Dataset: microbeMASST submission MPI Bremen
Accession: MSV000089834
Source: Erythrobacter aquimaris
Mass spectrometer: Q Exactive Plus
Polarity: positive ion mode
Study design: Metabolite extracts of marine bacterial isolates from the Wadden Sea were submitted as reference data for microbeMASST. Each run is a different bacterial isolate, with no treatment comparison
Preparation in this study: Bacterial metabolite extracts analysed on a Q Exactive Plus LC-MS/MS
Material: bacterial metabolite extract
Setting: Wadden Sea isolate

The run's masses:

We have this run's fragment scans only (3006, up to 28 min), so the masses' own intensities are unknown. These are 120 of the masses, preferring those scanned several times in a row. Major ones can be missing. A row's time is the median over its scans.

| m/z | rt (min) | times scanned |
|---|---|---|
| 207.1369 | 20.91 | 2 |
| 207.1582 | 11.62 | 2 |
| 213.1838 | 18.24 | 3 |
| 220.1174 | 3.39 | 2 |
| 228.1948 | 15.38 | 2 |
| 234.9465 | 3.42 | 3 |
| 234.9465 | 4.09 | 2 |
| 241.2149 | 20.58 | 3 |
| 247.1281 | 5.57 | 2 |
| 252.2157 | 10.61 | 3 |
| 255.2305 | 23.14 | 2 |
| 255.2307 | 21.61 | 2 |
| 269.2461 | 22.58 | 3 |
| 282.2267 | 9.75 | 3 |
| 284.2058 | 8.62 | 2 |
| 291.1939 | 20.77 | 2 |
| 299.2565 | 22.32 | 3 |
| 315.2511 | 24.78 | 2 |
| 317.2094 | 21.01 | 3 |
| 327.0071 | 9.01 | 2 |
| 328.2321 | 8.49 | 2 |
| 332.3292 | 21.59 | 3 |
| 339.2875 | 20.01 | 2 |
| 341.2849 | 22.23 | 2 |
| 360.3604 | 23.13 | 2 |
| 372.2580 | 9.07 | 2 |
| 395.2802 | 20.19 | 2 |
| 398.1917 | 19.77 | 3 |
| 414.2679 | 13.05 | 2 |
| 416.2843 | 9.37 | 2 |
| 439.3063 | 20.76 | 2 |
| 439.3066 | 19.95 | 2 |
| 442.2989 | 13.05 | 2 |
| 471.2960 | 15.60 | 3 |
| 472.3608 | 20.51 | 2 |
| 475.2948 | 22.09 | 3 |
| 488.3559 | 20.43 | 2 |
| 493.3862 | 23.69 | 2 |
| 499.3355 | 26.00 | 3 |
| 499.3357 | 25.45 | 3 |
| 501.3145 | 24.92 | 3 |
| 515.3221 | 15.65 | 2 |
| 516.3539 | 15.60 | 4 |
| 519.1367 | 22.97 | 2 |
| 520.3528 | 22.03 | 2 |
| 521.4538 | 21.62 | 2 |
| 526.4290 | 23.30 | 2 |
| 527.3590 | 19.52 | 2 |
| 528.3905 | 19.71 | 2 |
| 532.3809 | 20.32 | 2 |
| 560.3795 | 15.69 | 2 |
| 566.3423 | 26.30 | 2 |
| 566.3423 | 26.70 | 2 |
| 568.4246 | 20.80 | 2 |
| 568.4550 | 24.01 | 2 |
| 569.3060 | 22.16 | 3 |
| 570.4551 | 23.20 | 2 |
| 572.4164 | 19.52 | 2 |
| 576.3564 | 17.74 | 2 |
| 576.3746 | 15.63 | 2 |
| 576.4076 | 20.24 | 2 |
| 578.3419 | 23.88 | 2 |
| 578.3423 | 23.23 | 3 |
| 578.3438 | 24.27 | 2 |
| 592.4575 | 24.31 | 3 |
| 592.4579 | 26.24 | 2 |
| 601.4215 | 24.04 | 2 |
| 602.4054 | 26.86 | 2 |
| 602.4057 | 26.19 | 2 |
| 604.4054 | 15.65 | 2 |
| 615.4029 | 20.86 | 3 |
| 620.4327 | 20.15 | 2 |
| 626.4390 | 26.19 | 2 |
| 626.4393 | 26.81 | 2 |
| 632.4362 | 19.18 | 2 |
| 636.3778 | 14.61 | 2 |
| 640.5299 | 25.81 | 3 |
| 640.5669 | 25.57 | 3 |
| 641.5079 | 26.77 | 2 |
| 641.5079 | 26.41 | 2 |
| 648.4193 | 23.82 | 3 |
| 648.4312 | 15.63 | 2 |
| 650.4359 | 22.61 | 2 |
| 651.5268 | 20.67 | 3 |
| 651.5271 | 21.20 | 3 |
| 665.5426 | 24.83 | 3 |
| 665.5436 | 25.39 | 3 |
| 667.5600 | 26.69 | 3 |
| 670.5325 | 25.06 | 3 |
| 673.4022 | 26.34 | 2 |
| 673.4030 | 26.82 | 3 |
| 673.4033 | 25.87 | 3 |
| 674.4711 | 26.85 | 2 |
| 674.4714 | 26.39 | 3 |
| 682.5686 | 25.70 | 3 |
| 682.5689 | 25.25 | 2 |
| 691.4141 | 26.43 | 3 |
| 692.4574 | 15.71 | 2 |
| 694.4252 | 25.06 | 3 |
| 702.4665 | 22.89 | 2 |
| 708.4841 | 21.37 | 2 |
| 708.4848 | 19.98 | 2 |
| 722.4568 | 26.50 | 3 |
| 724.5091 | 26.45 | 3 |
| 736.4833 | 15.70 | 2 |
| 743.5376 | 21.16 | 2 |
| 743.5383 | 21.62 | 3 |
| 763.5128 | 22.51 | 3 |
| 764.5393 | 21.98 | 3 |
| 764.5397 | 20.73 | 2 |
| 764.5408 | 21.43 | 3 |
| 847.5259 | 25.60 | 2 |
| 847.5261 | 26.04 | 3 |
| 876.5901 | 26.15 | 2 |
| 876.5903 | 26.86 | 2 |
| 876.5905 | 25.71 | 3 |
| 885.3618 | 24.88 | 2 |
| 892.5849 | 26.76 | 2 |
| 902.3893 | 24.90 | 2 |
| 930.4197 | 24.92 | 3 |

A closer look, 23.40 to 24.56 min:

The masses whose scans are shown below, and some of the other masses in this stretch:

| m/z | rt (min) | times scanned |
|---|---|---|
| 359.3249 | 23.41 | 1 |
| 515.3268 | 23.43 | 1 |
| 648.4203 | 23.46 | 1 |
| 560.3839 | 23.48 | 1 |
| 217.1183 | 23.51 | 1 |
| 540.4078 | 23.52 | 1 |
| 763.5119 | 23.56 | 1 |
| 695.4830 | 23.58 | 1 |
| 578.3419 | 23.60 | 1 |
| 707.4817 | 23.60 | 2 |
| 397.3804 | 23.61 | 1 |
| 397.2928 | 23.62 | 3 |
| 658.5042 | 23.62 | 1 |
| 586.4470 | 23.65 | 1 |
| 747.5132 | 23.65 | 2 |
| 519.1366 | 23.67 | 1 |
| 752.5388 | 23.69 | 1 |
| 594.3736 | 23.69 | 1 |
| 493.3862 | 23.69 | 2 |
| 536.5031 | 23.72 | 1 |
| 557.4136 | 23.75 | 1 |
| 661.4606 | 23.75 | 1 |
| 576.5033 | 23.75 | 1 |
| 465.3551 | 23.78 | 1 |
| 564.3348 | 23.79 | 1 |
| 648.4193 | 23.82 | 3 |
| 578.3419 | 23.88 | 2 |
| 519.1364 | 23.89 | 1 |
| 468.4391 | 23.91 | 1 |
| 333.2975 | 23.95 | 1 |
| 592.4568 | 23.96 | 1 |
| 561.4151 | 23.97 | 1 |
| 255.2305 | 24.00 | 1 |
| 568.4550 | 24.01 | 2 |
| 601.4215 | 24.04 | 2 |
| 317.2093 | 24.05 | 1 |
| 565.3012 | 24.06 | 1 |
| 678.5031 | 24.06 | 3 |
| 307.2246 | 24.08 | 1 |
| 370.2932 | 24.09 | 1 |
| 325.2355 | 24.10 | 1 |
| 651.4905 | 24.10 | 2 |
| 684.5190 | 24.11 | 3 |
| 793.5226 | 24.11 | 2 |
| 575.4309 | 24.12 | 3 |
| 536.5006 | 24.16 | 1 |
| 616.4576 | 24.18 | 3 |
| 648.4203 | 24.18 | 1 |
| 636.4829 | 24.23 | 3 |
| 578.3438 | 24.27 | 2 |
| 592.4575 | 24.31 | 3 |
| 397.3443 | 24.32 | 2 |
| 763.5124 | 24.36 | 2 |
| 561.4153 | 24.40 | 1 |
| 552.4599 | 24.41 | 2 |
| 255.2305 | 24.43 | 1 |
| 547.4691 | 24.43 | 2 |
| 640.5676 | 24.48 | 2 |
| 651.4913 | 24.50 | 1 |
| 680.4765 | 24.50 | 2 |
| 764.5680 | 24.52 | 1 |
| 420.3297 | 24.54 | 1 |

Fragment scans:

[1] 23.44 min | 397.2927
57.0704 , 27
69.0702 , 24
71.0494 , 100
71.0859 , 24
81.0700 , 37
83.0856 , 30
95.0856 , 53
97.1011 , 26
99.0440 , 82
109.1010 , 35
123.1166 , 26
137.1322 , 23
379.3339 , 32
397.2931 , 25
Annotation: Ion formula probably C23H41O5+.
Peak assignments: 57.0704 = C4H9+ | 69.0702 = C5H9+ | 71.0494 = C4H7O+ | 71.0859 = C5H11+ | 81.0700 = C6H9+ | 83.0856 = C6H11+ | 95.0856 = C7H11+ | 97.1011 = C7H13+ | 99.0440 = C5H7O2+ | 109.1010 = C8H13+ | 123.1166 = C9H15+ | 137.1322 = C10H17+ | 397.2931 = C23H41O5+ (precursor)

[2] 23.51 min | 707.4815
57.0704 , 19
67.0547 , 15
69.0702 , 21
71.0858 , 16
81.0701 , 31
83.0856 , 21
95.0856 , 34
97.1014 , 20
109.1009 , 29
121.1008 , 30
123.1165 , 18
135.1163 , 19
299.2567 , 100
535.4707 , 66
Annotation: Ion C37H72O10P+, likely [M+H]+ of C37H71O10P; structure open.
Peak assignments: 57.0704 = C4H9+ | 67.0547 = C5H7+ | 69.0702 = C5H9+ | 71.0858 = C5H11+ | 81.0701 = C6H9+ | 83.0856 = C6H11+ | 95.0856 = C7H11+ | 97.1014 = C7H13+ | 109.1009 = C8H13+ | 121.1008 = C9H13+ | 123.1165 = C9H15+ | 135.1163 = C10H15+ | 299.2567 = C18H35O3+ | 535.4707 = C34H63O4+

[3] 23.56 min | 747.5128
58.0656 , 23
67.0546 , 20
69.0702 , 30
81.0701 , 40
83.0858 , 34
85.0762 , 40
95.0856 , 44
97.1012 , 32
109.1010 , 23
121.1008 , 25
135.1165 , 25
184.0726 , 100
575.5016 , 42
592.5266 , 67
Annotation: Low-mass fragments fit 135.1165 C10H15+, 121.1008 C9H13+, 109.1010 C8H13+, 97.1012 C7H13+, 95.0856 C7H11+, 85.0762 C4H9N2+, 83.0858 C6H11+, 81.0701 C6H9+, 69.0702 C5H9+, 67.0546 C5H7+, 58.0656 C3H8N+. Candidate ion formulas, none certain: C42H71N2O9+, score 0.13.

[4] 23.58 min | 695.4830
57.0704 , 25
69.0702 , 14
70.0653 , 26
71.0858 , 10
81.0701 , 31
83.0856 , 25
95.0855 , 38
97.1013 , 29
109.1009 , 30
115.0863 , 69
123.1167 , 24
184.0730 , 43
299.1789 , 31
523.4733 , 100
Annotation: Low-mass fragments fit 123.1167 C9H15+, 115.0863 C5H11N2O+, 109.1009 C8H13+, 97.1013 C7H13+, 95.0855 C7H11+, 83.0856 C6H11+, 81.0701 C6H9+, 71.0858 C5H11+, 70.0653 C4H8N+, 69.0702 C5H9+, 57.0704 C4H9+. Possible markers: 70.0653 (proline immonium). Candidate ion formulas, none certain: C35H71N2O9S+, score 0.20.

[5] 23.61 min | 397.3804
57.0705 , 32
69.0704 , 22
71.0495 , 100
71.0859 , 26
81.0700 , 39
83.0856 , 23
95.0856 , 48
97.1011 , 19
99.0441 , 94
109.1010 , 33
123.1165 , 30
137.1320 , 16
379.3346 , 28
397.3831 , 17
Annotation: Composition C29H49+; not identified further. This scan alone may not settle the call.
Peak assignments: 57.0705 = C4H9+ | 69.0704 = C5H9+ | 71.0859 = C5H11+ | 81.0700 = C6H9+ | 83.0856 = C6H11+ | 95.0856 = C7H11+ | 97.1011 = C7H13+ | 109.1010 = C8H13+ | 123.1165 = C9H15+ | 137.1320 = C10H17+ | 397.3831 = C29H49+ (precursor)

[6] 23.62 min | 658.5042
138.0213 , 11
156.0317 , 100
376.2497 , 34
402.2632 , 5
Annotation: Ion formula probably C36H69N2O8+. The selected precursor is its M+1 isotope peak.

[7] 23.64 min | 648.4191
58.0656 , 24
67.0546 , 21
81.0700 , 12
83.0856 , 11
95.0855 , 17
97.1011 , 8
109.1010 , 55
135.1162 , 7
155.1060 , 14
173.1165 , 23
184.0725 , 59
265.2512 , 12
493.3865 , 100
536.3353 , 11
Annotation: Ion C33H63NO9P+, likely [M+H]+ of C33H62NO9P; structure open.
Peak assignments: 58.0656 = C3H8N+ | 67.0546 = C5H7+ | 81.0700 = C6H9+ | 83.0856 = C6H11+ | 95.0855 = C7H11+ | 97.1011 = C7H13+ | 109.1010 = C8H13+ | 135.1162 = C10H15+ | 155.1060 = C9H15O2+ | 173.1165 = C9H17O3+ | 184.0725 = C5H15NO4P+ | 265.2512 = C18H33O+ | 493.3865 = C30H53O5+ | 536.3353 = C26H51NO8P+
Structure candidates for C33H62NO9P [M+H]+, most likely first: CCCCCCCCC=CCCCCCCCC(=O)OCC(COP(=O)(O)OCCNC)OC(=O)CCCCCCCC=O (in silico) 0.15 | other 0.85

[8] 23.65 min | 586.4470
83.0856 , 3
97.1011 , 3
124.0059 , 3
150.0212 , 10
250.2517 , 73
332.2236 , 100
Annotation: Composition C33H64NO5S+; not identified further.
Peak assignments: 150.0212 = C4H8NO3S+ | 250.2517 = C17H32N+ | 332.2236 = C17H34NO3S+
Structure candidates, most likely first: CC(C)CCCCCCCCCC=CC(O)C(CS(=O)(=O)O)NC(=O)C(O)CCCCCCCCCCCC(C)C as [M+H-H2O]+ (in silico) 0.17 | CCCCCCC=CCCCCCCCC(=O)NC(CS(=O)(=O)O)C(O)C=CCCCCCCCCCCCC as [M+H]+ 0.06 | other 0.77

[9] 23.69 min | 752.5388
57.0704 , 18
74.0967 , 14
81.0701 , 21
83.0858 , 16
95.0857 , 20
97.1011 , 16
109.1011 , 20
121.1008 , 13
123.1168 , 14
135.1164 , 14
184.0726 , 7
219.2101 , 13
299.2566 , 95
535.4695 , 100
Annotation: Ion formula probably C39H79NO10P+.
Peak assignments: 57.0704 = C4H9+ | 81.0701 = C6H9+ | 83.0858 = C6H11+ | 95.0857 = C7H11+ | 97.1011 = C7H13+ | 109.1011 = C8H13+ | 121.1008 = C9H13+ | 123.1168 = C9H15+ | 135.1164 = C10H15+ | 184.0726 = C5H15NO4P+ | 219.2101 = C16H27+ | 299.2566 = C18H35O3+ | 535.4695 = C34H63O4+

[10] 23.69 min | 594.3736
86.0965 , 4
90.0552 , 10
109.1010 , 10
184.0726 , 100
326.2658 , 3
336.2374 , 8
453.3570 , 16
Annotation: Composition C29H57NO9P+; not identified further.
Peak assignments: 90.0552 = C3H8NO2+ | 109.1010 = C8H13+ | 184.0726 = C5H15NO4P+ | 336.2374 = C16H34NO6+ | 453.3570 = C27H49O5+

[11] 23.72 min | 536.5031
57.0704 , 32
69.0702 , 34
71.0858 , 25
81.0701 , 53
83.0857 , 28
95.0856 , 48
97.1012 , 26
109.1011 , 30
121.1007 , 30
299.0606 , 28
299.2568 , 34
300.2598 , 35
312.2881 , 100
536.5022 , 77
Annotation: Ion formula probably C34H66NO3+. This scan alone may not settle the call.
Peak assignments: 57.0704 = C4H9+ | 69.0702 = C5H9+ | 71.0858 = C5H11+ | 81.0701 = C6H9+ | 83.0857 = C6H11+ | 95.0856 = C7H11+ | 97.1012 = C7H13+ | 109.1011 = C8H13+ | 121.1007 = C9H13+ | 299.2568 = C18H35O3+ | 312.2881 = C19H38NO2+ | 536.5022 = C34H66NO3+ (precursor)

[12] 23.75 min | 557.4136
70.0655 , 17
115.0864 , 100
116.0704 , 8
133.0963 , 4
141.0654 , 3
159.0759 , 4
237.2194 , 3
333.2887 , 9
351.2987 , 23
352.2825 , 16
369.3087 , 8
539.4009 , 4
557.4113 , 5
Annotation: Ion C30H57N2O7+, likely [M+H]+ of C30H56N2O7; structure open.
Peak assignments: 70.0655 = C4H8N+ | 115.0864 = C5H11N2O+ | 116.0704 = C5H10NO2+ | 333.2887 = C21H37N2O+ | 351.2987 = C21H39N2O2+ | 352.2825 = C21H38NO3+ | 557.4113 = C30H57N2O7+ (precursor)

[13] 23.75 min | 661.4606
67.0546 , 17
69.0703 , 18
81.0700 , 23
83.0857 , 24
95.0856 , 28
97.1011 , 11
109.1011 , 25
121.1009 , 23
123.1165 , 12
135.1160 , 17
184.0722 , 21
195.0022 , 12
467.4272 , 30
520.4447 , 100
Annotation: Ion formula probably C35H67NO8P+. The selected precursor is its M+1 isotope peak.

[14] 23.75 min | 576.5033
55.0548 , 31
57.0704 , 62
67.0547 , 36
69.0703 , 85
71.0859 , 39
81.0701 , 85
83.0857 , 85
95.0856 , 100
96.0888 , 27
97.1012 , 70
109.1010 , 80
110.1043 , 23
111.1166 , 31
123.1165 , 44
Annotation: Ion formula probably C37H67O4+. The selected precursor is its M+1 isotope peak.

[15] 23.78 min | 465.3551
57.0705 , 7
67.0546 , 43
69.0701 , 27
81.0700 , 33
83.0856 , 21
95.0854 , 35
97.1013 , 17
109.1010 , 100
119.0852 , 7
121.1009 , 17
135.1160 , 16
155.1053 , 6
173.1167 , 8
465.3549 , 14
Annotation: Best formula C28H48O5 as [M+H]+; not identified further.
Peak assignments: 57.0705 = C4H9+ | 67.0546 = C5H7+ | 69.0701 = C5H9+ | 81.0700 = C6H9+ | 83.0856 = C6H11+ | 95.0854 = C7H11+ | 97.1013 = C7H13+ | 109.1010 = C8H13+ | 119.0852 = C9H11+ | 121.1009 = C9H13+ | 135.1160 = C10H15+ | 173.1167 = C9H17O3+ | 465.3549 = C28H49O5+ (precursor)

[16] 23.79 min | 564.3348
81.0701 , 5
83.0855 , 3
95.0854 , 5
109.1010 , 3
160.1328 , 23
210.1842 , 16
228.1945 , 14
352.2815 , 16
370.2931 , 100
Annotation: Composition C27H50NO11+; not identified further.
Peak assignments: 81.0701 = C6H9+ | 95.0854 = C7H11+ | 160.1328 = C8H18NO2+ | 210.1842 = C13H24NO+ | 228.1945 = C13H26NO2+ | 370.2931 = C21H40NO4+

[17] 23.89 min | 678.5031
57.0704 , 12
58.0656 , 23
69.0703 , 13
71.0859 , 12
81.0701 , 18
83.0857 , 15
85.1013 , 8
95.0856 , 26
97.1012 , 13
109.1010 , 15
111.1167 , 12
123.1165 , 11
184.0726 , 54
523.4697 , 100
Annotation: [M+H]+ of PC 28:0, C36H72NO8P (rule-based lipid annotation).
Peak assignments: 57.0704 = C4H9+ | 58.0656 = C3H8N+ | 69.0703 = C5H9+ | 71.0859 = C5H11+ | 81.0701 = C6H9+ | 83.0857 = C6H11+ | 85.1013 = C6H13+ | 95.0856 = C7H11+ | 97.1012 = C7H13+ | 109.1010 = C8H13+ | 111.1167 = C8H15+ | 123.1165 = C9H15+ | 184.0726 = C5H15NO4P+ | 523.4697 = C33H63O4+

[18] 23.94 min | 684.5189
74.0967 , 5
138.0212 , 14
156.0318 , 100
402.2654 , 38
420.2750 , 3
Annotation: Ion C39H74NO6S+, likely [M+H]+ of C39H73NO6S; structure open.
Peak assignments: 74.0967 = C4H12N+ | 138.0212 = C3H8NO3S+ | 156.0318 = C3H10NO4S+ | 402.2654 = C21H40NO4S+
Structure candidates for C39H73NO6S [M+H]+, most likely first: CCCCCCCCC=CCCCCCCCC(=O)NC(COC(=O)CCCCCCCC=CCCCCCCCC)CS(=O)(=O)O (in silico) 0.08 | CCCCCCCCC=CCCCCCCCC(=O)N(CC(O)CS(=O)(=O)O)C(=O)CCCCCCCC=CCCCCCCCC (in silico) 0.03 | other 0.89

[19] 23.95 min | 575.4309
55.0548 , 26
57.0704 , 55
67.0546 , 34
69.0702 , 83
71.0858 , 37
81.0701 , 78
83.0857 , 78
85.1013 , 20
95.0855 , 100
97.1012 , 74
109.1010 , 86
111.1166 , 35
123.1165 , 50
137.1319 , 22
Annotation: Composition C32H63O6S+; not identified further. Another ion of the same compound would help confirm this.
Peak assignments: 55.0548 = C4H7+ | 57.0704 = C4H9+ | 67.0546 = C5H7+ | 69.0702 = C5H9+ | 71.0858 = C5H11+ | 81.0701 = C6H9+ | 83.0857 = C6H11+ | 85.1013 = C6H13+ | 95.0855 = C7H11+ | 97.1012 = C7H13+ | 109.1010 = C8H13+ | 111.1166 = C8H15+ | 123.1165 = C9H15+ | 137.1319 = C10H17+

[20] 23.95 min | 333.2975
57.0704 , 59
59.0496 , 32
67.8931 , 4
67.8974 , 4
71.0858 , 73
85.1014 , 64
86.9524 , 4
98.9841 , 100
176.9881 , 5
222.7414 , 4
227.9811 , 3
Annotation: Ion formula probably C19H41O4+. This spectrum alone may not be enough to confirm it.
Peak assignments: 57.0704 = C4H9+ | 59.0496 = C3H7O+ | 71.0858 = C5H11+ | 85.1014 = C6H13+
Structure candidates for C19H40O4 [M+H]+, most likely first: 2-[2-(2-tridecoxyethoxy)ethoxy]ethanol, CCCCCCCCCCCCCOCCOCCOCCO 0.24 | 2-[2-[2-(11-methyldodecoxy)ethoxy]ethoxy]ethanol, CC(C)CCCCCCCCCCOCCOCCOCCO 0.03 | other 0.73

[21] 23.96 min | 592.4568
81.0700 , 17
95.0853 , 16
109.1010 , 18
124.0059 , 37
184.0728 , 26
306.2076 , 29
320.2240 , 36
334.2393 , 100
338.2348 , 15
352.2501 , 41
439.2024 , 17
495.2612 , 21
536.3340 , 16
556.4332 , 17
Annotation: Ion C32H66NO6S+, likely [M+H]+ of C32H65NO6S; structure open.
Peak assignments: 81.0700 = C6H9+ | 95.0853 = C7H11+ | 109.1010 = C8H13+ | 124.0059 = C2H6NO3S+ | 320.2240 = C16H34NO3S+ | 334.2393 = C17H36NO3S+ | 338.2348 = C16H36NO4S+ | 352.2501 = C17H38NO4S+
Structure candidates for C32H65NO6S [M+H]+, most likely first: CC(C)CCCCCCCCCCCC(O)C(CS(=O)(=O)O)NC(=O)C(O)CCCCCCCCCCC(C)C 0.23 | CCCCCCCCCCCCCCC(O)C(CS(=O)(=O)O)NC(=O)C(O)CCCCCCCCCCCCC 0.03 | other 0.74

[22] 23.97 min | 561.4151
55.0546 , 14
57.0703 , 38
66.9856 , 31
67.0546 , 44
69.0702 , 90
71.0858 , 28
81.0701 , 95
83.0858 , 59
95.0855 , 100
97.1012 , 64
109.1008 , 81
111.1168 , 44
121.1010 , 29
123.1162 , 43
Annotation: Composition C31H61O6S+; not identified further. Another ion of the same compound would help confirm this.
Peak assignments: 55.0546 = C4H7+ | 57.0703 = C4H9+ | 66.9856 = H3O2S+ | 67.0546 = C5H7+ | 69.0702 = C5H9+ | 71.0858 = C5H11+ | 81.0701 = C6H9+ | 83.0858 = C6H11+ | 95.0855 = C7H11+ | 97.1012 = C7H13+ | 109.1008 = C8H13+ | 111.1168 = C8H15+ | 121.1010 = C9H13+ | 123.1162 = C9H15+

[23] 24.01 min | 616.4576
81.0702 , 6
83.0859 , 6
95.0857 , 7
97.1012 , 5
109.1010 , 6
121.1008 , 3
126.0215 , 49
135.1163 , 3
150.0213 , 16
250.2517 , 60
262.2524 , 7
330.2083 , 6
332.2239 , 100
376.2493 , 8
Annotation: Ion formula probably C34H66NO6S+.
Peak assignments: 81.0702 = C6H9+ | 83.0859 = C6H11+ | 95.0857 = C7H11+ | 97.1012 = C7H13+ | 109.1010 = C8H13+ | 126.0215 = C2H8NO3S+ | 150.0213 = C4H8NO3S+ | 250.2517 = C17H32N+ | 262.2524 = C18H32N+ | 330.2083 = C17H32NO3S+ | 332.2239 = C17H34NO3S+ | 376.2493 = C19H38NO4S+
Structure candidates for C34H65NO6S [M+H]+, most likely first: CC(C)CCCCCCCCCC=CC(O)C(CS(=O)(=O)O)NC(=O)CC(=O)CCCCCCCCCCCC(C)C (in silico) 0.13 | other 0.87

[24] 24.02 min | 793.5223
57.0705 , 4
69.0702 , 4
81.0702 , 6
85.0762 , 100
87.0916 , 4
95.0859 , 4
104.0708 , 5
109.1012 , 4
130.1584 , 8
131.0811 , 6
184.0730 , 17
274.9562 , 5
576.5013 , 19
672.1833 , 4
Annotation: Low-mass fragments fit 131.0811 C5H11N2O2+, 130.1584 C8H20N+, 85.0762 C4H9N2+, 81.0702 C6H9+.

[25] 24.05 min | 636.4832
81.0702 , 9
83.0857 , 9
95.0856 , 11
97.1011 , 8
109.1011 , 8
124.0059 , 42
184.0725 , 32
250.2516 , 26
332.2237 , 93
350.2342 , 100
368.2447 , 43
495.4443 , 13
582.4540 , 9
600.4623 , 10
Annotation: Formula only (level 4): C34H69NO7S, [M+H]+.
Peak assignments: 81.0702 = C6H9+ | 83.0857 = C6H11+ | 95.0856 = C7H11+ | 97.1011 = C7H13+ | 109.1011 = C8H13+ | 124.0059 = C2H6NO3S+ | 250.2516 = C17H32N+ | 332.2237 = C17H34NO3S+ | 350.2342 = C17H36NO4S+ | 368.2447 = C17H38NO5S+ | 582.4540 = C34H64NO4S+ (loss of 3 H2O) | 600.4623 = C34H66NO5S+ (loss of 2 H2O)

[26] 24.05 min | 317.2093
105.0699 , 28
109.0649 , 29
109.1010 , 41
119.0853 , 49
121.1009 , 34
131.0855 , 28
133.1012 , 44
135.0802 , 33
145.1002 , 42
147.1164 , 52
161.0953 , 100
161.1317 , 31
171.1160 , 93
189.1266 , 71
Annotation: Ion C20H29O3+, likely [M+H]+ of C20H28O3; structure open.
Peak assignments: 105.0699 = C8H9+ | 109.0649 = C7H9O+ | 109.1010 = C8H13+ | 119.0853 = C9H11+ | 121.1009 = C9H13+ | 131.0855 = C10H11+ | 133.1012 = C10H13+ | 135.0802 = C9H11O+ | 145.1002 = C11H13+ | 147.1164 = C11H15+ | 161.0953 = C11H13O+ | 161.1317 = C12H17+ | 171.1160 = C13H15+ | 189.1266 = C13H17O+

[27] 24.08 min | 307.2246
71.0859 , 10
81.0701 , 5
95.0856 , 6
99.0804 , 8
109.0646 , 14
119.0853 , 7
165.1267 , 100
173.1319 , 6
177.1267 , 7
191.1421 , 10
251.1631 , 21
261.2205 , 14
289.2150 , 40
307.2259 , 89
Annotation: Composition C19H31O3+; not identified further.
Peak assignments: 71.0859 = C5H11+ | 81.0701 = C6H9+ | 95.0856 = C7H11+ | 99.0804 = C6H11O+ | 109.0646 = C7H9O+ | 119.0853 = C9H11+ | 165.1267 = C11H17O+ | 173.1319 = C13H17+ | 177.1267 = C12H17O+ | 191.1421 = C13H19O+ | 251.1631 = C15H23O3+ (loss of C4H8) | 261.2205 = C18H29O+ (loss of CH2O2) | 289.2150 = C19H29O2+ (loss of H2O) | 307.2259 = C19H31O3+ (precursor)

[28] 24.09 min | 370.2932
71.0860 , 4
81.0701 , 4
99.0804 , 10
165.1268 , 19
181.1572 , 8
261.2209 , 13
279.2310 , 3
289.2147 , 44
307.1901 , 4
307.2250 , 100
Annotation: Composition C21H40NO4+; not identified further.
Peak assignments: 99.0804 = C6H11O+ | 165.1268 = C11H17O+ | 261.2209 = C18H29O+ | 289.2147 = C19H29O2+ | 307.2250 = C19H31O3+

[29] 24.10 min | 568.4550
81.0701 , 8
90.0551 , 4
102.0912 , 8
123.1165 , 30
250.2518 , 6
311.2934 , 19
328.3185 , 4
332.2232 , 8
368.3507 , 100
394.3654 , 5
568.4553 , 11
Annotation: Ion C33H62NO6+, likely [M+H]+ of C33H61NO6; structure open.
Peak assignments: 81.0701 = C6H9+ | 90.0551 = C3H8NO2+ | 102.0912 = C5H12NO+ | 123.1165 = C9H15+ | 250.2518 = C17H32N+ | 311.2934 = C20H39O2+ | 368.3507 = C23H46NO2+ | 394.3654 = C25H48NO2+ | 568.4553 = C33H62NO6+ (precursor)
Structure candidates for C33H61NO6 [M+H]+, most likely first: CCCCCCCCCCCCCCCCCC(=O)OCCN1C(C)(C)CC(OC(=O)CCC(=O)O)CC1(C)C (in silico) 0.22 | other 0.78

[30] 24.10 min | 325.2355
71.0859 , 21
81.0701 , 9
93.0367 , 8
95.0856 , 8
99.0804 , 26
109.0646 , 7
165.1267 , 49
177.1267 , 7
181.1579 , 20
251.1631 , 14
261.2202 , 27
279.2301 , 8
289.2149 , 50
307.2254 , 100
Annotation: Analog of FA 18:2;O; mass difference +27.9949, +CO. 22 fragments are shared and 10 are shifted. Formula C19H32O4, [M+H]+. The scaffold is a hypothesis.
Peak assignments: 81.0701 = C6H9+ | 95.0856 = C7H11+ | 99.0804 = C6H11O+ | 109.0646 = C7H9O+ | 165.1267 = C11H17O+ | 177.1267 = C12H17O+ | 181.1579 = C12H21O+ | 251.1631 = C15H23O3+ (loss of C4H10O) | 261.2202 = C18H29O+ (loss of CH2O2 + H2O) | 279.2301 = C18H31O2+ (loss of CH2O2) | 289.2149 = C19H29O2+ (loss of 2 H2O) | 307.2254 = C19H31O3+ (loss of H2O)

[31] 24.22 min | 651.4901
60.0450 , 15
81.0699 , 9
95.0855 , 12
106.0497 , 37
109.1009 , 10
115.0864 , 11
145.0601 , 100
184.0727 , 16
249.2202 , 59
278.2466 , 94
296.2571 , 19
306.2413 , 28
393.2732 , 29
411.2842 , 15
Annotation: Ion C37H67N2O7+, likely [M+H]+ of C37H66N2O7; structure open. Class: Carboxylic acids and derivatives.
Peak assignments: 60.0450 = C2H6NO+ | 81.0699 = C6H9+ | 95.0855 = C7H11+ | 106.0497 = C3H8NO3+ | 109.1009 = C8H13+ | 115.0864 = C5H11N2O+ | 145.0601 = C5H9N2O3+ | 249.2202 = C17H29O+ | 278.2466 = C18H32NO+ | 296.2571 = C18H34NO2+ | 306.2413 = C19H32NO2+ | 393.2732 = C22H37N2O4+ | 411.2842 = C22H39N2O5+

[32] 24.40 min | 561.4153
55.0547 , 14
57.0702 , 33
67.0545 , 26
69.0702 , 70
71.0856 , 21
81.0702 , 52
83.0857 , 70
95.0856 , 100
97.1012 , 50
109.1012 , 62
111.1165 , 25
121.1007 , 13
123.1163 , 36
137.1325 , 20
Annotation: Composition C31H61O6S+; not identified further. Another ion of the same compound would help confirm this.
Peak assignments: 55.0547 = C4H7+ | 57.0702 = C4H9+ | 67.0545 = C5H7+ | 69.0702 = C5H9+ | 71.0856 = C5H11+ | 81.0702 = C6H9+ | 83.0857 = C6H11+ | 95.0856 = C7H11+ | 97.1012 = C7H13+ | 109.1012 = C8H13+ | 111.1165 = C8H15+ | 121.1007 = C9H13+ | 123.1163 = C9H15+ | 137.1325 = C10H17+

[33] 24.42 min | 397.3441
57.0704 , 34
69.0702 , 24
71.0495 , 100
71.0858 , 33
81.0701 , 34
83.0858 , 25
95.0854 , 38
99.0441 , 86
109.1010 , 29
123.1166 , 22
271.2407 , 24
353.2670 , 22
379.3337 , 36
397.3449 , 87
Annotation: Composition C28H45O+; not identified further.
Peak assignments: 57.0704 = C4H9+ | 69.0702 = C5H9+ | 71.0495 = C4H7O+ | 71.0858 = C5H11+ | 81.0701 = C6H9+ | 83.0858 = C6H11+ | 95.0854 = C7H11+ | 109.1010 = C8H13+ | 123.1166 = C9H15+ | 271.2407 = C20H31+ | 379.3337 = C28H43+ (loss of H2O) | 397.3449 = C28H45O+ (precursor)

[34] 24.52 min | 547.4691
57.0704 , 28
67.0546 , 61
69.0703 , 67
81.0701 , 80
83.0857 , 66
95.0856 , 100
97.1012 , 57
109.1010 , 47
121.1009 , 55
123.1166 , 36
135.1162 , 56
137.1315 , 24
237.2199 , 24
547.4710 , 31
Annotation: Ion C35H63O4+, likely [M+H-H2O]+ of C35H64O5; structure open. Class: Glycerolipids.
Peak assignments: 57.0704 = C4H9+ | 67.0546 = C5H7+ | 69.0703 = C5H9+ | 81.0701 = C6H9+ | 83.0857 = C6H11+ | 95.0856 = C7H11+ | 97.1012 = C7H13+ | 109.1010 = C8H13+ | 121.1009 = C9H13+ | 123.1166 = C9H15+ | 135.1162 = C10H15+ | 137.1315 = C10H17+ | 237.2199 = C16H29O+ | 547.4710 = C35H63O4+ (precursor)

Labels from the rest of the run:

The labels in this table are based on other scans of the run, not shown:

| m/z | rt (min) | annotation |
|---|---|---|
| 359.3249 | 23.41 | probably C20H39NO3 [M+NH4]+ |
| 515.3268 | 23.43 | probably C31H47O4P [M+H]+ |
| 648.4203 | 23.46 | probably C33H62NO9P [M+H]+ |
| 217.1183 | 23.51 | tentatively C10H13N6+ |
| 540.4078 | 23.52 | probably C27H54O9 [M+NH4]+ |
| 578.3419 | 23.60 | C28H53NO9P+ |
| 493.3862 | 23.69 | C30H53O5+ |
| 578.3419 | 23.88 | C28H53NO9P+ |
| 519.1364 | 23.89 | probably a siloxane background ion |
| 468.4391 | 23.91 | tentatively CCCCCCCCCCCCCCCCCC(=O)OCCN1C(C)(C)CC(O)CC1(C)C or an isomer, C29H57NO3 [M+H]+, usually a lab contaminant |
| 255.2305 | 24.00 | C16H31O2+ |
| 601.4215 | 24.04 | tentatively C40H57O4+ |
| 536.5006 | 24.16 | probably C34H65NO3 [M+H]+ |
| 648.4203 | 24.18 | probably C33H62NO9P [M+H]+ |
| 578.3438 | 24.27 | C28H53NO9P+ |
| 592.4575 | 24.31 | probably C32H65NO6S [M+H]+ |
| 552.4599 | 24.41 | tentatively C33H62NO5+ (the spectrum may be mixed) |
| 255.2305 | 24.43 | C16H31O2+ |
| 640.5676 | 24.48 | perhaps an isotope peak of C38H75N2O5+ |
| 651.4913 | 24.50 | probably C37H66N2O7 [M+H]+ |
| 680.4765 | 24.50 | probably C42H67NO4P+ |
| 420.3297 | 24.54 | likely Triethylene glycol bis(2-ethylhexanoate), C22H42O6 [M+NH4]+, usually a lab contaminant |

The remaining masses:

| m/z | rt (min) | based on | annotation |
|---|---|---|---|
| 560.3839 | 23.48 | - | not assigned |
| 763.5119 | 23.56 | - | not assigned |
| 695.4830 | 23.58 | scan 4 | not assigned |
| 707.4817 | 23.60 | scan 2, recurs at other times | probably C37H71O10P [M+H]+ (perhaps background, or a peak's tail) |
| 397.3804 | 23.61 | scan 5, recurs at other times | probably C29H49+ (perhaps background, or a peak's tail) |
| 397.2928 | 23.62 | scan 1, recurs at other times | tentatively C23H41O5+ (perhaps background, or a peak's tail) |
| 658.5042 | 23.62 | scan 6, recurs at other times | perhaps an isotope peak of C36H69N2O8+ (perhaps background, or a peak's tail) |
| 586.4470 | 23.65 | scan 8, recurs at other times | C33H64NO5S+ (perhaps background, or a peak's tail) |
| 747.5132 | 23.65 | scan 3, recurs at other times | not assigned (perhaps background, or a peak's tail) |
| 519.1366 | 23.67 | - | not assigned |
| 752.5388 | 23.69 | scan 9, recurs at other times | tentatively C39H79NO10P+ (perhaps background, or a peak's tail) |
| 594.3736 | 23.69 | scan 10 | C29H57NO9P+ |
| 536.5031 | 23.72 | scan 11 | tentatively C34H66NO3+ |
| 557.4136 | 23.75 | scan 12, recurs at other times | probably C30H56N2O7 [M+H]+ (perhaps background, or a peak's tail) |
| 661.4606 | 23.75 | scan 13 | perhaps an isotope peak of C35H67NO8P+ |
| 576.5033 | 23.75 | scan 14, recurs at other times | perhaps an isotope peak of C37H67O4+ (perhaps background, or a peak's tail) |
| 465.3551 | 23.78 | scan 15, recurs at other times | probably C28H48O5 [M+H]+ (perhaps background, or a peak's tail) |
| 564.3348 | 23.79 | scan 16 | C27H50NO11+ |
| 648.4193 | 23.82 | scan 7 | probably C33H62NO9P [M+H]+ |
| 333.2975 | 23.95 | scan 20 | tentatively C19H41O4+ |
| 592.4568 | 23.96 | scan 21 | probably C32H65NO6S [M+H]+ |
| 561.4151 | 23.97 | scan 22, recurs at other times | probably C31H61O6S+ (perhaps background, or a peak's tail) |
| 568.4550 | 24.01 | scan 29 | probably C33H61NO6 [M+H]+ |
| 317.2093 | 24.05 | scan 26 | probably C20H28O3 [M+H]+ |
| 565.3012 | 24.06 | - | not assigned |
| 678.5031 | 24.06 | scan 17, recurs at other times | PC 28:0, C36H72NO8P [M+H]+ (perhaps background, or a peak's tail) |
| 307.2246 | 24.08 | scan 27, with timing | probably [M+H-H2O]+ of the molecule that gives 325.2355 (C19H32O4) |
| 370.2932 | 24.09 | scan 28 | C21H40NO4+ |
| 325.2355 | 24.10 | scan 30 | probably C19H32O4 [M+H]+ |
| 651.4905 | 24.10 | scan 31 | probably C37H66N2O7 [M+H]+ |
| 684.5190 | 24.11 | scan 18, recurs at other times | probably C39H73NO6S [M+H]+ (perhaps background, or a peak's tail) |
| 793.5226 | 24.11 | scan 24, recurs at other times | not assigned (perhaps background, or a peak's tail) |
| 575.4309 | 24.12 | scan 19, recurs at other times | probably C32H63O6S+ (perhaps background, or a peak's tail) |
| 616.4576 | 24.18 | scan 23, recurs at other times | tentatively C34H66NO6S+ (perhaps background, or a peak's tail) |
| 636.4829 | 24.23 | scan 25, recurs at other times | probably C34H69NO7S [M+H]+ (perhaps background, or a peak's tail) |
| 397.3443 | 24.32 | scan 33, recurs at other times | C28H45O+ (perhaps background, or a peak's tail) |
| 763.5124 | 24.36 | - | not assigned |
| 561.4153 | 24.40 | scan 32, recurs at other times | probably C31H61O6S+ (perhaps background, or a peak's tail) |
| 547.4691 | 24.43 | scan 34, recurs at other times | probably C35H64O5 [M+H-H2O]+ (perhaps background, or a peak's tail) |
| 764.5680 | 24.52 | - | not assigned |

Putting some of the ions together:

- At 24.10 min, 2 masses probably come from one molecule, C19H32O4: 325.2355 [M+H]+ and 307.2246 [M+H-H2O]+.